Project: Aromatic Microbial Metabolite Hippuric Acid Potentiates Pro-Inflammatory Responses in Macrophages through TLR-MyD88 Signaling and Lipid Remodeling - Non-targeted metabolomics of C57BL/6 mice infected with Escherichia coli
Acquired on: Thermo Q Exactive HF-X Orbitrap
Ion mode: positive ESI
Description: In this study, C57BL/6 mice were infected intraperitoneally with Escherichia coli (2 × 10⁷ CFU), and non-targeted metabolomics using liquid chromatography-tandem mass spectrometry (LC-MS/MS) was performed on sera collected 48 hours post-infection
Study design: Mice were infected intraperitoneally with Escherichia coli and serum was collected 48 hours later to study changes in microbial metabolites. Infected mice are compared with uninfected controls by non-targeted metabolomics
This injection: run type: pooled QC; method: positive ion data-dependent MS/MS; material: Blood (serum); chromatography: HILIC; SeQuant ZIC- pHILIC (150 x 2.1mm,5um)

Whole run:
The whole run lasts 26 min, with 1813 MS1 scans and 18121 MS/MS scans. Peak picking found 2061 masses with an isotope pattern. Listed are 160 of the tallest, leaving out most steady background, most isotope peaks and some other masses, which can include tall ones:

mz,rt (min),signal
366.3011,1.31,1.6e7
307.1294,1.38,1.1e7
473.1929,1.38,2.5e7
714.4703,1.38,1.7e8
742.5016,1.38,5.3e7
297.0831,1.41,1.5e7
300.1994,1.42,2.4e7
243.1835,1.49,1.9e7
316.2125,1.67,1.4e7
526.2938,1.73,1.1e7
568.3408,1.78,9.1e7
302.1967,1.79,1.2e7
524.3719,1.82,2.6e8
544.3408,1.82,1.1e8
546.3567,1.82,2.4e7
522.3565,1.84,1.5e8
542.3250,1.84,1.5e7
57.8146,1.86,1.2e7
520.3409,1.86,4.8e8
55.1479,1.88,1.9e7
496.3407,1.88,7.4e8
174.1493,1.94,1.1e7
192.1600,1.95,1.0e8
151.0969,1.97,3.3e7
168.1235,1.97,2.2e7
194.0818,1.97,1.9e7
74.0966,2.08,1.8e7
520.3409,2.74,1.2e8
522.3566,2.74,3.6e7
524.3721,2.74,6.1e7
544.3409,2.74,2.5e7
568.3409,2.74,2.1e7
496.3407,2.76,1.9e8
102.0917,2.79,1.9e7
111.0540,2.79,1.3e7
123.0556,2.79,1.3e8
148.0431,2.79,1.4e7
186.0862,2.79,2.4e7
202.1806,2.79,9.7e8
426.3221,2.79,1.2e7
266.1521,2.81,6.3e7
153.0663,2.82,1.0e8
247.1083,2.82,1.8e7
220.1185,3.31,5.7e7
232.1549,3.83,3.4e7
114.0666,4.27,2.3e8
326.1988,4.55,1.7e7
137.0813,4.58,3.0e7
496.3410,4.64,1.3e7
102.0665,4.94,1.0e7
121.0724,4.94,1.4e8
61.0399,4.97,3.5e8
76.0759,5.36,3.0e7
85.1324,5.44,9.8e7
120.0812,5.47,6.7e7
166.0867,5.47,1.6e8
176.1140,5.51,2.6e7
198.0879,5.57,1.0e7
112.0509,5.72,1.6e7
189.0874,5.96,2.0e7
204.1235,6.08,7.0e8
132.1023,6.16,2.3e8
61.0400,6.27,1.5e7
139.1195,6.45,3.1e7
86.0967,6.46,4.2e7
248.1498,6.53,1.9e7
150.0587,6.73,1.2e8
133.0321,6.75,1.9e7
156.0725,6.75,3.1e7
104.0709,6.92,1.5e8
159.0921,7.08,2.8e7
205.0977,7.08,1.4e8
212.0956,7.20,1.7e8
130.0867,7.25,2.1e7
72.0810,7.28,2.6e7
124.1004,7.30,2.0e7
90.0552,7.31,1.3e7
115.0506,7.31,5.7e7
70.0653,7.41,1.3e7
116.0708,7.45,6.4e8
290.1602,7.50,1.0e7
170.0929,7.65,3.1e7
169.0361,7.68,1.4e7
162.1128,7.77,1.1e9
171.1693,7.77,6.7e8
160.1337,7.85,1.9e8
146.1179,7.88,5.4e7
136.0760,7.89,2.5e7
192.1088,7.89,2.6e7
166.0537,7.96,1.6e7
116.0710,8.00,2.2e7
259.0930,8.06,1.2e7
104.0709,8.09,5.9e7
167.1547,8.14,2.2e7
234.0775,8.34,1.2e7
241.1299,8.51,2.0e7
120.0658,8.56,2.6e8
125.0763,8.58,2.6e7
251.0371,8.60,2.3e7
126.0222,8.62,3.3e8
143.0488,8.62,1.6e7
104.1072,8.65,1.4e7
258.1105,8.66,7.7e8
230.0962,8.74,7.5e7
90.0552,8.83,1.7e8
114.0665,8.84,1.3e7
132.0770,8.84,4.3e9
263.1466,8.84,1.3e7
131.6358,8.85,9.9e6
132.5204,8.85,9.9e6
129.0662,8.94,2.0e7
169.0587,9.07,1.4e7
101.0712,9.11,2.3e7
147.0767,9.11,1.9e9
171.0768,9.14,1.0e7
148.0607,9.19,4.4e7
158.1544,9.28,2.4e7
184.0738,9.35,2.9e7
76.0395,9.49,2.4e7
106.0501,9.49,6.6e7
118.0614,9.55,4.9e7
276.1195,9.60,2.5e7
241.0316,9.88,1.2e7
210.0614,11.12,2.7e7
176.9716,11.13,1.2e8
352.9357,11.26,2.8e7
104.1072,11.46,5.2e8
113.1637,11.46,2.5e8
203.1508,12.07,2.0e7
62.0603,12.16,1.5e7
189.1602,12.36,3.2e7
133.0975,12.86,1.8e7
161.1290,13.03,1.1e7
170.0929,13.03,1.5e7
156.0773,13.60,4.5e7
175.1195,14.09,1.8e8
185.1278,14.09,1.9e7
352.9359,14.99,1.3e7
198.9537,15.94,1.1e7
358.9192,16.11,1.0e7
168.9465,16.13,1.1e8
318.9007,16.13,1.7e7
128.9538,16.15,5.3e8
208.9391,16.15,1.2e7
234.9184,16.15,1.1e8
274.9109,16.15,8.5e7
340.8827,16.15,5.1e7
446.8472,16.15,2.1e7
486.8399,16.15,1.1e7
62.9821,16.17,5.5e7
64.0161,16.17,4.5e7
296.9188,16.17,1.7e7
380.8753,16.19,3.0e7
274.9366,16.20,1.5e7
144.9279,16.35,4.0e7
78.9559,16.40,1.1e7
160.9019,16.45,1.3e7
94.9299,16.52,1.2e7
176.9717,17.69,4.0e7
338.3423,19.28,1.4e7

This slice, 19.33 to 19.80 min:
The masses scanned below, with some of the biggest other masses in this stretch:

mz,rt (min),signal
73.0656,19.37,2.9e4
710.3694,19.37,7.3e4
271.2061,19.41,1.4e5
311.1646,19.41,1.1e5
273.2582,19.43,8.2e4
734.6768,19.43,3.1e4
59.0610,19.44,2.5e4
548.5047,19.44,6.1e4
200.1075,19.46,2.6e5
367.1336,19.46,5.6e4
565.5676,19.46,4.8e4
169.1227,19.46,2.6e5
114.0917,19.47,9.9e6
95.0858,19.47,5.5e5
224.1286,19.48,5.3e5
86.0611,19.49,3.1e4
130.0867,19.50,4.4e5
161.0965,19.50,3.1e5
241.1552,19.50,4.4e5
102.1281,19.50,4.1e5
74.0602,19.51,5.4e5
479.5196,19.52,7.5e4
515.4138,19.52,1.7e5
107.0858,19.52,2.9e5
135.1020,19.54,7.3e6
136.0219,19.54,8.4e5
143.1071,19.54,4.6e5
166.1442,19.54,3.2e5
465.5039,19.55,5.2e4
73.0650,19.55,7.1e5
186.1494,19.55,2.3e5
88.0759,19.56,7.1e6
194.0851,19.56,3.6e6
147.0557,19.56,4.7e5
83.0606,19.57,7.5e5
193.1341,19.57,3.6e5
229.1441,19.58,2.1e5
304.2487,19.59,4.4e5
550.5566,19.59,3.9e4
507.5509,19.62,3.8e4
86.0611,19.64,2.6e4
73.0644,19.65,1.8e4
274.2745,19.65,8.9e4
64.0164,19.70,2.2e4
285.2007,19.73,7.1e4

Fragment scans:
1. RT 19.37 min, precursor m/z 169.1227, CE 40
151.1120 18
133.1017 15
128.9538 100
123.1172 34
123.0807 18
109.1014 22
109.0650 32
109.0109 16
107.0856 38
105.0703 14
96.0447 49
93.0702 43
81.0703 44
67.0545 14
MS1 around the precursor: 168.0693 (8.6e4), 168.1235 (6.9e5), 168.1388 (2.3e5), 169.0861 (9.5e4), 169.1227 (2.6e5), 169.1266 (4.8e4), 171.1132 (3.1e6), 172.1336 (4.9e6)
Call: C10H17O2+; most likely C10H16O2 as [M+H]+. No structure assigned. (p = 0.92) The spectrum may be mixed.
Peak formulas, by exact mass: 151.1120 = C10H15O+ loss of H2O | 133.1017 = C10H13+ loss of 2 H2O | 123.1172 = C9H15+ loss of CH2O2 | 123.0807 = C8H11O+ loss of C2H6O | 109.1014 = C8H13+ loss of C2H4O2 | 109.0650 = C7H9O+ loss of C3H8O | 107.0856 = C8H11+ loss of C2H6O2 | 105.0703 = C8H9+ | 93.0702 = C7H9+ loss of C3H8O2 | 81.0703 = C6H9+ loss of C4H8O2 | 67.0545 = C5H7+

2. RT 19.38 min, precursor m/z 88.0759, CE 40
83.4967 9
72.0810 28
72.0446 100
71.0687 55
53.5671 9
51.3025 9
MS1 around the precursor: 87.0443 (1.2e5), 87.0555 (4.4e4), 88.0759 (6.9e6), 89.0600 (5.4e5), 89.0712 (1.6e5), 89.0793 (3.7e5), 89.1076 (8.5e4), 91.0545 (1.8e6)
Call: C4H10NO+; most likely C4H9NO as [M+H]+. No structure assigned. (p = 1.00).
Peak formulas, by exact mass: 72.0446 = C3H6NO+ loss of CH4
Structure candidates for C4H9NO [M+H]+, most likely first: Dimethylacetamide, CC(=O)N(C)C, p=19% | Isobutyramide, CC(C)C(N)=O, p=17% | 1-nitrosobutane, CCCCN=O, p=9% | Butyramide, CCCC(N)=O, p=5% | something else, p=50%

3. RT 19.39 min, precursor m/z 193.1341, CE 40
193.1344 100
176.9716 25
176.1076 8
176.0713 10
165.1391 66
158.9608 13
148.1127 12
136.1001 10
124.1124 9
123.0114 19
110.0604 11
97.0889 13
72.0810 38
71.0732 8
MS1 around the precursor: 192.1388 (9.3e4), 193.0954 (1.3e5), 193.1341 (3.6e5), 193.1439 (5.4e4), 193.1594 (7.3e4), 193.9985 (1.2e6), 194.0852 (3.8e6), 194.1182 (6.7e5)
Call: Composition C11H17N2O+; not identified further. (p = 0.94).
Peak formulas, by exact mass: 193.1344 = C11H17N2O+ (precursor) | 176.1076 = C11H14NO+ loss of NH3 | 165.1391 = C10H17N2+ loss of CO | 148.1127 = C10H14N+ loss of CH3NO | 136.1001 = C8H12N2+• | 124.1124 = C8H14N+ loss of C3H3NO | 110.0604 = C6H8NO+ loss of C5H9N | 72.0810 = C4H10N+

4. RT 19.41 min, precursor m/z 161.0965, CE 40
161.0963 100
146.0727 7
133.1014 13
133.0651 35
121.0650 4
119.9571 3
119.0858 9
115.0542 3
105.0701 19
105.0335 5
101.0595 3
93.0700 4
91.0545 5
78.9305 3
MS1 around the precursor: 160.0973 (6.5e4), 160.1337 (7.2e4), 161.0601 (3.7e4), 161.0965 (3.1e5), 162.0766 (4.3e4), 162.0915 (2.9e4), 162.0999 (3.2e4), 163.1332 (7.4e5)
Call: Composition C11H13O+; not identified further. Possibly formed in the source. (p = 1.00).
Peak formulas, by exact mass: 161.0963 = C11H13O+ (precursor) | 146.0727 = C10H10O+• | 133.1014 = C10H13+ loss of CO | 133.0651 = C9H9O+ loss of C2H4 | 121.0650 = C8H9O+ loss of C3H4 | 119.0858 = C9H11+ loss of C2H2O | 115.0542 = C9H7+ loss of C2H6O | 105.0701 = C8H9+ loss of C3H4O | 105.0335 = C7H5O+ loss of C4H8 | 93.0700 = C7H9+ loss of C4H4O | 91.0545 = C7H7+ loss of C4H6O

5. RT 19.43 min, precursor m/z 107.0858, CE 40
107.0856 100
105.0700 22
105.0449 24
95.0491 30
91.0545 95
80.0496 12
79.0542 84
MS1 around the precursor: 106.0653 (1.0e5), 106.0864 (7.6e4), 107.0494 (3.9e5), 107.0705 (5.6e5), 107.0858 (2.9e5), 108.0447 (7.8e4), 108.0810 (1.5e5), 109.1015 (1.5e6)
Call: Composition C8H11+; not identified further. Possibly formed in the source. (p = 1.00).
Peak formulas, by exact mass: 107.0856 = C8H11+ (precursor) | 91.0545 = C7H7+ loss of CH4 | 79.0542 = C6H7+ loss of C2H4

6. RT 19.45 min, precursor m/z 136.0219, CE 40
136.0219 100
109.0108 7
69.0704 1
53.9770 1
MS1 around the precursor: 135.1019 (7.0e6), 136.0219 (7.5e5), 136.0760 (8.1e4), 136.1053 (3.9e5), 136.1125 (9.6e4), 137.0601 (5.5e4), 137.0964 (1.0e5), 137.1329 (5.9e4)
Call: Composition C7H6NS+; not identified further. (p = 0.92).
Peak formulas, by exact mass: 136.0219 = C7H6NS+ (precursor) | 109.0108 = C6H5S+ loss of HCN

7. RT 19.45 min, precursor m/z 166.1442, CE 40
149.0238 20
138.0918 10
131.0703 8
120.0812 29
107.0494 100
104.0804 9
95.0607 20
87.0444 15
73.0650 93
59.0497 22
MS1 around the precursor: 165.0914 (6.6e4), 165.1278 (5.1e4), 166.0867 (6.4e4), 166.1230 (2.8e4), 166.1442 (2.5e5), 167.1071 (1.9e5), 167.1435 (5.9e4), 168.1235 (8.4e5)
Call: C7H20NO3+; most likely C7H16O3 as [M+NH4]+. No structure assigned.

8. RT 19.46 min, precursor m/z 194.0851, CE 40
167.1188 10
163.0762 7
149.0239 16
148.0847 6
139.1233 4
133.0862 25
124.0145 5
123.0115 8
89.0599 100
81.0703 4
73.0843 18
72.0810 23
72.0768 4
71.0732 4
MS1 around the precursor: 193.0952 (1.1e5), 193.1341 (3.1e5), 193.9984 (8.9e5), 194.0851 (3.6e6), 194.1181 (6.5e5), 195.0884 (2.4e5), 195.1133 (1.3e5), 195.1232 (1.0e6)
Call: Ion formula probably C7H16NO3S+. (p = 0.73).
Peak formulas, by exact mass: 133.0862 = C6H13O3+ loss of CH3NS | 123.0115 = C3H7O3S+ loss of C4H9N | 89.0599 = C4H9O2+ | 81.0703 = C6H9+ | 72.0810 = C4H10N+

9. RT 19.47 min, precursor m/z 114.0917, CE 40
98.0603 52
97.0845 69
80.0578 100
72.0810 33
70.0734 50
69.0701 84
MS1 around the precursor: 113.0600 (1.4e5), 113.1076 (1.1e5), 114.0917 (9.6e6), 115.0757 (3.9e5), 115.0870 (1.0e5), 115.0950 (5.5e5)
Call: C6H12NO+; most likely C6H11NO as [M+H]+. No structure assigned. Some main peaks are unassigned, so the spectrum may be mixed.

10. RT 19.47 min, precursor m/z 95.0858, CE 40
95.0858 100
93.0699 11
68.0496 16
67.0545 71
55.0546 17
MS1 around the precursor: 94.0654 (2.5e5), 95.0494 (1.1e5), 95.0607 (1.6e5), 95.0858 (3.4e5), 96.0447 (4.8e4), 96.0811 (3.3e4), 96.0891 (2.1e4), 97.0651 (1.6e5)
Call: Composition C7H11+; not identified further. (p = 0.99).
Peak formulas, by exact mass: 95.0858 = C7H11+ (precursor) | 67.0545 = C5H7+ loss of C2H4 | 55.0546 = C4H7+ loss of C3H4

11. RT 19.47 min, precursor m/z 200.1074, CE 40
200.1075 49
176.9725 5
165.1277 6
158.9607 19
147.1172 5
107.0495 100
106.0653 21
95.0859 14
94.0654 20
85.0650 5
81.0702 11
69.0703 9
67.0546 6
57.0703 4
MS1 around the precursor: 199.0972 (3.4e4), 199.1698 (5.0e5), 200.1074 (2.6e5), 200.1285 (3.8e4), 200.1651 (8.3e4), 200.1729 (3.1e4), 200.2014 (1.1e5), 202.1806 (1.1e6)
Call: Ion formula probably C13H14NO+. (p = 0.89).
Peak formulas, by exact mass: 200.1075 = C13H14NO+ (precursor) | 107.0495 = C7H7O+ loss of C6H7N | 106.0653 = C7H8N+ loss of C6H6O | 95.0859 = C7H11+ | 94.0654 = C6H8N+ | 85.0650 = C5H9O+ | 81.0702 = C6H9+ | 69.0703 = C5H9+ | 67.0546 = C5H7+ | 57.0703 = C4H9+

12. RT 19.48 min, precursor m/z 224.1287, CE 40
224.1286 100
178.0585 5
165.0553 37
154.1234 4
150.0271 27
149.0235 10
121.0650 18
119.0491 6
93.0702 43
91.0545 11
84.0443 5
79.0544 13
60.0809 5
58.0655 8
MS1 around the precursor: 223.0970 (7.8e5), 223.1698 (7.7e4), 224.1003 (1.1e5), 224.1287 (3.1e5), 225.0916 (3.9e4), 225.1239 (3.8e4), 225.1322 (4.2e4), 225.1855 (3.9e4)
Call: Composition C12H18NO3+; not identified further. (p = 1.00).
Peak formulas, by exact mass: 224.1286 = C12H18NO3+ (precursor) | 165.0553 = C9H9O3+ loss of C3H9N | 154.1234 = C9H16NO+ loss of C3H2O2 | 121.0650 = C8H9O+ | 119.0491 = C8H7O+ | 93.0702 = C7H9+ | 91.0545 = C7H7+ | 84.0443 = C4H6NO+ | 79.0544 = C6H7+ | 60.0809 = C3H10N+ | 58.0655 = C3H8N+
Structure candidates for C12H18NO3 [M]+, most likely first: tyrosine betaine, C[N+](C)(C)C(Cc1ccc(O)cc1)C(=O)O, p=10% | C[N+](C)(C)CC(OC(=O)O)c1ccccc1 (in silico), p=5% | something else, p=85%

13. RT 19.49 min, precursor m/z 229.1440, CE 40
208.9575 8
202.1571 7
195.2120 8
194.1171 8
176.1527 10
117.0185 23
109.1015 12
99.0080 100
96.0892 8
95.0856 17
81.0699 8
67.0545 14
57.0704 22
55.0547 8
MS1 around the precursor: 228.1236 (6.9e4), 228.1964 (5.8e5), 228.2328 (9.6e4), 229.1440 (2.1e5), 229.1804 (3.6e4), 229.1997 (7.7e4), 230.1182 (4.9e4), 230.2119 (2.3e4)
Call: C12H21O4+; most likely C12H20O4 as [M+H]+. No structure assigned. (p = 0.95). Class: Fatty Acyls.
Peak formulas, by exact mass: 117.0185 = C4H5O4+ | 109.1015 = C8H13+ | 99.0080 = C4H3O3+ | 95.0856 = C7H11+ | 81.0699 = C6H9+ | 67.0545 = C5H7+ | 57.0704 = C4H9+ | 55.0547 = C4H7+
Structure candidates for C12H20O4 [M+H]+, most likely first: bis(2-methylpropyl) (E)-but-2-enedioate, CC(C)COC(=O)C=CC(=O)OCC(C)C, p=19% | Dibutyl maleate, CCCCOC(=O)C=CC(=O)OCCCC, p=10% | bis(2-methylpropyl) 2-methylidenepropanedioate, C=C(C(=O)OCC(C)C)C(=O)OCC(C)C, p=4% | something else, p=67%

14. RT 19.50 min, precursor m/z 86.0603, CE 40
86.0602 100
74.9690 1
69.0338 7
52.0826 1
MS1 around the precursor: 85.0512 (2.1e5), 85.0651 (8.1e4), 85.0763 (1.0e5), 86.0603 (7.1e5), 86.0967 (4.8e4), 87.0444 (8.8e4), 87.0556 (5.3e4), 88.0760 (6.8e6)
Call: Composition C4H8NO+; not identified further. (p = 0.98).
Peak formulas, by exact mass: 86.0602 = C4H8NO+ (precursor) | 69.0338 = C4H5O+ loss of NH3

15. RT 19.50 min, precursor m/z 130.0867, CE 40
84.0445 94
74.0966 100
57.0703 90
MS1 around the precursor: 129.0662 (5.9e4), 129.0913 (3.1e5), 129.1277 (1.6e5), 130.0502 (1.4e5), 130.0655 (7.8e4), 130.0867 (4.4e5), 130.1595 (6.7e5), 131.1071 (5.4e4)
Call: C6H12NO2+; most likely C6H11NO2 as [M+H]+. No structure assigned. (p = 0.95).
Peak formulas, by exact mass: 84.0445 = C4H6NO+ loss of C2H6O | 74.0966 = C4H12N+ loss of C2O2 | 57.0703 = C4H9+ loss of C2H3NO2
Structure candidates for C6H11NO2 [M+H]+, most likely first: Pipecolic acid, O=C(O)C1CCCCN1, p=38% | N-(2-methylpropyl)-2-oxoacetamide, CC(C)CNC(=O)C=O, p=4% | something else, p=58%

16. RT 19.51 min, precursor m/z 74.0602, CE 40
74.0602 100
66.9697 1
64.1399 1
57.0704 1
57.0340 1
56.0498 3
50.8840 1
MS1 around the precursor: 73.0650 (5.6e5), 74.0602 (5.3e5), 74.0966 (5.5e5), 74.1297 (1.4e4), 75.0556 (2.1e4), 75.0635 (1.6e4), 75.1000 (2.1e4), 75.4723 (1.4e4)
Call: C3H8NO+; most likely C3H7NO as [M+H]+. No structure assigned. The spectrum may be mixed.

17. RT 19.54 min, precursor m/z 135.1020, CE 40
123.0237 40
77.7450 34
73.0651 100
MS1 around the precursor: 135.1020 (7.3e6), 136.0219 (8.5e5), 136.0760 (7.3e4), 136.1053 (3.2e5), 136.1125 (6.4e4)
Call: C6H15O3+; most likely C6H14O3 as [M+H]+. No structure assigned. (p = 0.73). Class: Organooxygen compounds. A better scan would help confirm this.
Peak formulas, by exact mass: 73.0651 = C4H9O+ loss of C2H6O2
Structure candidates for C6H14O3 [M+H]+, most likely first: 2-(2-Ethoxyethoxy)ethanol, CCOCCOCCO, p=37% | something else, p=63%

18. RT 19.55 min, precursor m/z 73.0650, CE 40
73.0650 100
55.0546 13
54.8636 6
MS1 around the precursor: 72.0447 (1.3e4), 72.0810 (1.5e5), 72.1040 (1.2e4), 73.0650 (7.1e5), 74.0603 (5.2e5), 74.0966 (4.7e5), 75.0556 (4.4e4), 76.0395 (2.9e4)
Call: Composition C4H9O+; not identified further. Another ion of the same compound would help confirm this. (p = 0.98).
Peak formulas, by exact mass: 73.0650 = C4H9O+ (precursor) | 55.0546 = C4H7+ loss of H2O

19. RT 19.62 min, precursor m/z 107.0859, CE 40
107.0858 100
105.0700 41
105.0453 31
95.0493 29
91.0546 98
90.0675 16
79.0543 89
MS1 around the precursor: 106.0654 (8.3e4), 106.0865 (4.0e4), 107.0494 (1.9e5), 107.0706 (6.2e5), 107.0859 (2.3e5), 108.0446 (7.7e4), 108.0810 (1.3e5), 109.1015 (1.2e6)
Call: Composition C8H11+; not identified further. (p = 1.00).
Peak formulas, by exact mass: 107.0858 = C8H11+ (precursor) | 91.0546 = C7H7+ loss of CH4 | 79.0543 = C6H7+ loss of C2H4
Structure candidates for C8H12O [M+H-H2O]+, most likely first: 2,5-dimethylcyclohexa-2,4-dien-1-ol, CC1=CC=C(C)C(O)C1, p=7% | 1,5-dimethylcyclohexa-2,4-dien-1-ol, CC1=CC=CC(C)(O)C1, p=6% | 1,4-dimethylcyclohexa-2,4-dien-1-ol, CC1=CCC(C)(O)C=C1, p=5% | something else, p=82%

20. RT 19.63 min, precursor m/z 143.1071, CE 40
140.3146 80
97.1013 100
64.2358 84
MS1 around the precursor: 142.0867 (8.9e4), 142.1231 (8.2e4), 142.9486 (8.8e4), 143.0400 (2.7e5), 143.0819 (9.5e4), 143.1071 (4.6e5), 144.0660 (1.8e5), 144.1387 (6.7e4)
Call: Composition C8H15O2+; not identified further. A better scan would help confirm this. The spectrum may be mixed.

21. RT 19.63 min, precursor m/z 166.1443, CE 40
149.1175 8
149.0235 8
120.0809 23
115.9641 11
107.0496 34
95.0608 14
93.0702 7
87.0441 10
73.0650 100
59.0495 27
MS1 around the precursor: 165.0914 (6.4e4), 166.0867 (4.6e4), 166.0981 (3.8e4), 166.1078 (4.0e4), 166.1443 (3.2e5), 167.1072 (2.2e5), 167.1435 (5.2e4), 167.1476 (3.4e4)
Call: C7H20NO3+; most likely C7H16O3 as [M+NH4]+. No structure assigned. (p = 0.92). Class: Organooxygen compounds.
Peak formulas, by exact mass: 149.1175 = C7H17O3+ loss of NH3 | 87.0441 = C4H7O2+ | 73.0650 = C4H9O+ | 59.0495 = C3H7O+
Structure candidates for C7H16O3 [M+NH4]+, most likely first: 1-(1-methoxypropan-2-yloxy)propan-2-ol, COCC(C)OCC(C)O, p=14% | 1-(2-methoxypropoxy)propan-2-ol, COC(C)COCC(C)O, p=4% | 2-(1-methoxypropan-2-yloxy)propan-1-ol, COCC(C)OC(C)CO, p=4% | 1-ethoxy-2-(2-methoxyethoxy)ethane, CCOCCOCCOC, p=3% | something else, p=75%

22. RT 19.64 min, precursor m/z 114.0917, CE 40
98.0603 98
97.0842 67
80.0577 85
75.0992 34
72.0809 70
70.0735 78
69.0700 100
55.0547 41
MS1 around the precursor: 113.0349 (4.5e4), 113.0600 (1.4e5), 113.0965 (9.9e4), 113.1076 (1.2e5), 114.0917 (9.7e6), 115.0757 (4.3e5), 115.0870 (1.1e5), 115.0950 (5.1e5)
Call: C6H12NO+; most likely C6H11NO as [M+H]+. No structure assigned. (p = 0.98).
Peak formulas, by exact mass: 98.0603 = C5H8NO+ loss of CH4 | 72.0809 = C4H10N+ loss of C2H2O | 69.0700 = C5H9+ loss of CH3NO | 55.0547 = C4H7+ loss of C2H5NO
Structure candidates, most likely first: Caprolactam, OC1=NCCCCC1 as [M+H]+, p=28% | beta-Homovaline, CC(C)C(N)CC(=O)O as [M+H-H2O]+, p=7% | something else, p=65%

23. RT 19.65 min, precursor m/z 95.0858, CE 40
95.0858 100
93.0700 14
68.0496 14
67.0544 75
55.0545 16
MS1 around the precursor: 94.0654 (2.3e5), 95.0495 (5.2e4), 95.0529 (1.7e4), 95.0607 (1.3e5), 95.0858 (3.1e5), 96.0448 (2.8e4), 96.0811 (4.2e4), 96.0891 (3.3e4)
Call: Composition C7H11+; not identified further. (p = 0.99).
Peak formulas, by exact mass: 95.0858 = C7H11+ (precursor) | 67.0544 = C5H7+ loss of C2H4 | 55.0545 = C4H7+ loss of C3H4

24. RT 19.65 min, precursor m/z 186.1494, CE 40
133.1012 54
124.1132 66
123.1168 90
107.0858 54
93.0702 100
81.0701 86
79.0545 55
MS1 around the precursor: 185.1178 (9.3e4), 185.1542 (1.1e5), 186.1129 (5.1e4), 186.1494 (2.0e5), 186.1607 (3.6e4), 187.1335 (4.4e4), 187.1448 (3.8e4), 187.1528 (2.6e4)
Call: Composition C10H20NO2+; not identified further. (p = 1.00).
Peak formulas, by exact mass: 133.1012 = C10H13+ loss of 2 H2O + NH3 | 124.1132 = C8H14N+ loss of C2H6O2 | 123.1168 = C9H15+ loss of CH5NO2 | 107.0858 = C8H11+ | 93.0702 = C7H9+ | 81.0701 = C6H9+ | 79.0545 = C6H7+

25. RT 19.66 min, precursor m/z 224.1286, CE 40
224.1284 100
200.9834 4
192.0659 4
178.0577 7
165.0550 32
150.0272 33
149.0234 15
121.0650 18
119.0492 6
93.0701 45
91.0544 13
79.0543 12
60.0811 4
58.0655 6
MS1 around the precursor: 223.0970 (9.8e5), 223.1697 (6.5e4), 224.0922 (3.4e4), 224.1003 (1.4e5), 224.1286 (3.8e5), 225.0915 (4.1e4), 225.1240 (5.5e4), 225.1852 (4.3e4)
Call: Composition C12H18NO3+; not identified further. (p = 1.00).
Peak formulas, by exact mass: 224.1284 = C12H18NO3+ (precursor) | 165.0550 = C9H9O3+ loss of C3H9N | 121.0650 = C8H9O+ | 119.0492 = C8H7O+ | 93.0701 = C7H9+ | 91.0544 = C7H7+ | 79.0543 = C6H7+ | 60.0811 = C3H10N+ | 58.0655 = C3H8N+
Structure candidates for C12H18NO3 [M]+, most likely first: tyrosine betaine, C[N+](C)(C)C(Cc1ccc(O)cc1)C(=O)O, p=10% | C[N+](C)(C)CC(OC(=O)O)c1ccccc1 (in silico), p=5% | something else, p=85%

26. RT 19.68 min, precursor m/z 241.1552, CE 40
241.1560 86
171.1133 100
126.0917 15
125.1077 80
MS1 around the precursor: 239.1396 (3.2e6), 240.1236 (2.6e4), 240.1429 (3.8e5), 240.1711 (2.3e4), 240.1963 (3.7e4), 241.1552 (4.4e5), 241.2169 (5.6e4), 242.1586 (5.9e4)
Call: Composition C12H21N2O3+; not identified further. (p = 0.91). Class: Carboxylic acids and derivatives.
Peak formulas, by exact mass: 241.1560 = C12H21N2O3+ (precursor) | 171.1133 = C8H15N2O2+ loss of C4H6O | 126.0917 = C7H12NO+ | 125.1077 = C7H13N2+

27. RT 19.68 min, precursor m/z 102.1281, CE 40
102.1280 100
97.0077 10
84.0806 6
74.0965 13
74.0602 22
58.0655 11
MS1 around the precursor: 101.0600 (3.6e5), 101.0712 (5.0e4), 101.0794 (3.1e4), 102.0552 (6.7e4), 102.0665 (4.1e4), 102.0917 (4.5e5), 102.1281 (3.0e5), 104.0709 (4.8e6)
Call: C6H16N+; most likely C6H15N as [M+H]+. No structure assigned. The spectrum may be mixed.

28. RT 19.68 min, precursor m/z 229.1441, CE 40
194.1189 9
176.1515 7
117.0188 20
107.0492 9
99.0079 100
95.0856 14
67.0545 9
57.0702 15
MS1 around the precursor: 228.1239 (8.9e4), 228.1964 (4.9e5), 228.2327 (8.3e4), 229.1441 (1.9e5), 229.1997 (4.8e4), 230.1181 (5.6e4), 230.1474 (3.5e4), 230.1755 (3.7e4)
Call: C12H21O4+; most likely C12H20O4 as [M+H]+. No structure assigned. (p = 0.97). Class: Fatty Acyls.
Peak formulas, by exact mass: 117.0188 = C4H5O4+ | 107.0492 = C7H7O+ | 99.0079 = C4H3O3+ | 95.0856 = C7H11+ | 67.0545 = C5H7+ | 57.0702 = C4H9+
Structure candidates for C12H20O4 [M+H]+, most likely first: bis(2-methylpropyl) (E)-but-2-enedioate, CC(C)COC(=O)C=CC(=O)OCC(C)C, p=19% | Dibutyl maleate, CCCCOC(=O)C=CC(=O)OCCCC, p=10% | bis(2-methylpropyl) 2-methylidenepropanedioate, C=C(C(=O)OCC(C)C)C(=O)OCC(C)C, p=4% | something else, p=67%

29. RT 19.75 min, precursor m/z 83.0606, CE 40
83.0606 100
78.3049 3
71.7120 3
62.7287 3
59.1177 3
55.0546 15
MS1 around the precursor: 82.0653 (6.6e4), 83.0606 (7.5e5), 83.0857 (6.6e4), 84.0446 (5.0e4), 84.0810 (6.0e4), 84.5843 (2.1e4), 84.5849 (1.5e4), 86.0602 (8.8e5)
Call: Composition C4H7N2+; not identified further. A better scan would help confirm this.

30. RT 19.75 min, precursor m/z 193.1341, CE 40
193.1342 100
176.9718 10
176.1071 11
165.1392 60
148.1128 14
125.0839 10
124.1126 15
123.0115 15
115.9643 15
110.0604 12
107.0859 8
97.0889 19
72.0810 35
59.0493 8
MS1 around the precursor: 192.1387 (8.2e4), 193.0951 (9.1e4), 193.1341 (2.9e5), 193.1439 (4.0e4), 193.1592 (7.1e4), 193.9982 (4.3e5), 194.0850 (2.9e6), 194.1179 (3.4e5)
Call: Composition C11H17N2O+; not identified further. (p = 0.94).
Peak formulas, by exact mass: 193.1342 = C11H17N2O+ (precursor) | 176.1071 = C11H14NO+ loss of NH3 | 165.1392 = C10H17N2+ loss of CO | 148.1128 = C10H14N+ loss of CH3NO | 124.1126 = C8H14N+ loss of C3H3NO | 110.0604 = C6H8NO+ loss of C5H9N | 107.0859 = C8H11+ loss of C3H6N2O | 72.0810 = C4H10N+ | 59.0493 = C3H7O+

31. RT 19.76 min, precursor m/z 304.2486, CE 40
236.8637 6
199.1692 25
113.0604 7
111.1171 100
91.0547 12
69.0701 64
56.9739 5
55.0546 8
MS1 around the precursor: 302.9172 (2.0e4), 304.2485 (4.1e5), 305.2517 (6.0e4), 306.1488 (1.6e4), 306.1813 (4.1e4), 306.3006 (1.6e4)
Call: Composition C16H34NO4+; not identified further. (p = 1.00). Class: Carboxylic acids and derivatives.
Peak formulas, by exact mass: 199.1692 = C12H23O2+ | 113.0604 = C6H9O2+ | 111.1171 = C8H15+ | 91.0547 = C7H7+ | 69.0701 = C5H9+ | 55.0546 = C4H7+

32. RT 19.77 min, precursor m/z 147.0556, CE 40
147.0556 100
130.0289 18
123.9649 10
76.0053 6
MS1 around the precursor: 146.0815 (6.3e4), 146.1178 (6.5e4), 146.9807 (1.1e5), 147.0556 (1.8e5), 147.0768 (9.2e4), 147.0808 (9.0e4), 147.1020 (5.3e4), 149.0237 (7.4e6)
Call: C8H7N2O+; most likely C8H6N2O as [M+H]+. No structure assigned. (p = 0.74) The spectrum may be mixed.
Peak formulas, by exact mass: 147.0556 = C8H7N2O+ (precursor) | 76.0053 = C4N2+•
Structure candidates for C8H6N2O [M+H]+, most likely first: 4-cyanobenzamide, N#Cc1ccc(C(N)=O)cc1, p=26% | cyclopenta[c]pyrrole-5-carboxamide, NC(=O)C1=CC2=CN=CC2=C1, p=7% | 2-cyanobenzamide, N#Cc1ccccc1C(N)=O, p=4% | something else, p=63%

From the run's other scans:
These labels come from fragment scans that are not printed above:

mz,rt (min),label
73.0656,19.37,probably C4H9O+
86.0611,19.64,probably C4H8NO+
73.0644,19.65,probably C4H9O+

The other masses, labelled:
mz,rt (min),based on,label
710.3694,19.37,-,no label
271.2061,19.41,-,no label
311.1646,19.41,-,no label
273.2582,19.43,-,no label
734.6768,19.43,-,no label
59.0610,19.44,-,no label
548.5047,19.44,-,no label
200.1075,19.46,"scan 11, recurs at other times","tentatively C13H14NO+ (perhaps background, or a peak's tail)"
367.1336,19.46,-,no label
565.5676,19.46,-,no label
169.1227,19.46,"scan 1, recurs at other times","probably C10H16O2 [M+H]+ (the spectrum may be mixed) (perhaps background, or a peak's tail)"
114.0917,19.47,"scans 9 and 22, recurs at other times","probably C6H11NO [M+H]+ (the spectrum may be mixed) (perhaps background, or a peak's tail)"
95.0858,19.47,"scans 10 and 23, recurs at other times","C7H11+ (perhaps background, or a peak's tail)"
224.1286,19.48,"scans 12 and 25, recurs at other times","C12H18NO3+ (perhaps background, or a peak's tail)"
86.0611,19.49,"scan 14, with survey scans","probably an isotope peak of 84.0640, and not the ion that its scan alone suggests"
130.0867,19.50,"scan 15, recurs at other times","probably C6H11NO2 [M+H]+ (perhaps background, or a peak's tail)"
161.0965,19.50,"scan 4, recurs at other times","C11H13O+ (perhaps background, or a peak's tail)"
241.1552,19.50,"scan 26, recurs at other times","C12H21N2O3+ (perhaps background, or a peak's tail)"
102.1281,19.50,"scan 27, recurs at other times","probably C6H15N [M+H]+ (the spectrum may be mixed) (perhaps background, or a peak's tail)"
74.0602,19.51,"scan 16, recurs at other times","probably C3H7NO [M+H]+ (the spectrum may be mixed) (perhaps background, or a peak's tail)"
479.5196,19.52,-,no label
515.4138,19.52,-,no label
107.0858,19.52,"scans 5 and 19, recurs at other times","C8H11+ (perhaps background, or a peak's tail)"
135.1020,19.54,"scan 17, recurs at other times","probably C6H14O3 [M+H]+ (perhaps background, or a peak's tail)"
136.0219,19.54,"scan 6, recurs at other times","C7H6NS+ (perhaps background, or a peak's tail)"
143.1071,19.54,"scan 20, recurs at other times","probably C8H15O2+ (the spectrum may be mixed) (perhaps background, or a peak's tail)"
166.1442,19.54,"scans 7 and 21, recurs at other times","probably C7H16O3 [M+NH4]+ (perhaps background, or a peak's tail)"
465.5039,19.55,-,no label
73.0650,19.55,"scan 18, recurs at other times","probably C4H9O+ (perhaps background, or a peak's tail)"
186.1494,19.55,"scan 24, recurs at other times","C10H20NO2+ (perhaps background, or a peak's tail)"
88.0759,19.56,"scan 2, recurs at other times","probably C4H9NO [M+H]+ (perhaps background, or a peak's tail)"
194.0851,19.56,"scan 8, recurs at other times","tentatively C7H16NO3S+ (perhaps background, or a peak's tail)"
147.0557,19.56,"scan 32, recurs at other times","probably C8H6N2O [M+H]+ (the spectrum may be mixed) (perhaps background, or a peak's tail)"
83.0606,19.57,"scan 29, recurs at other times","probably C4H7N2+ (perhaps background, or a peak's tail)"
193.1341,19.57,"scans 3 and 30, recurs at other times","C11H17N2O+ (perhaps background, or a peak's tail)"
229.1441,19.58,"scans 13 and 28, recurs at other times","probably C12H20O4 [M+H]+ (perhaps background, or a peak's tail)"
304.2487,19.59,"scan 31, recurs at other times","C16H34NO4+ (perhaps background, or a peak's tail)"
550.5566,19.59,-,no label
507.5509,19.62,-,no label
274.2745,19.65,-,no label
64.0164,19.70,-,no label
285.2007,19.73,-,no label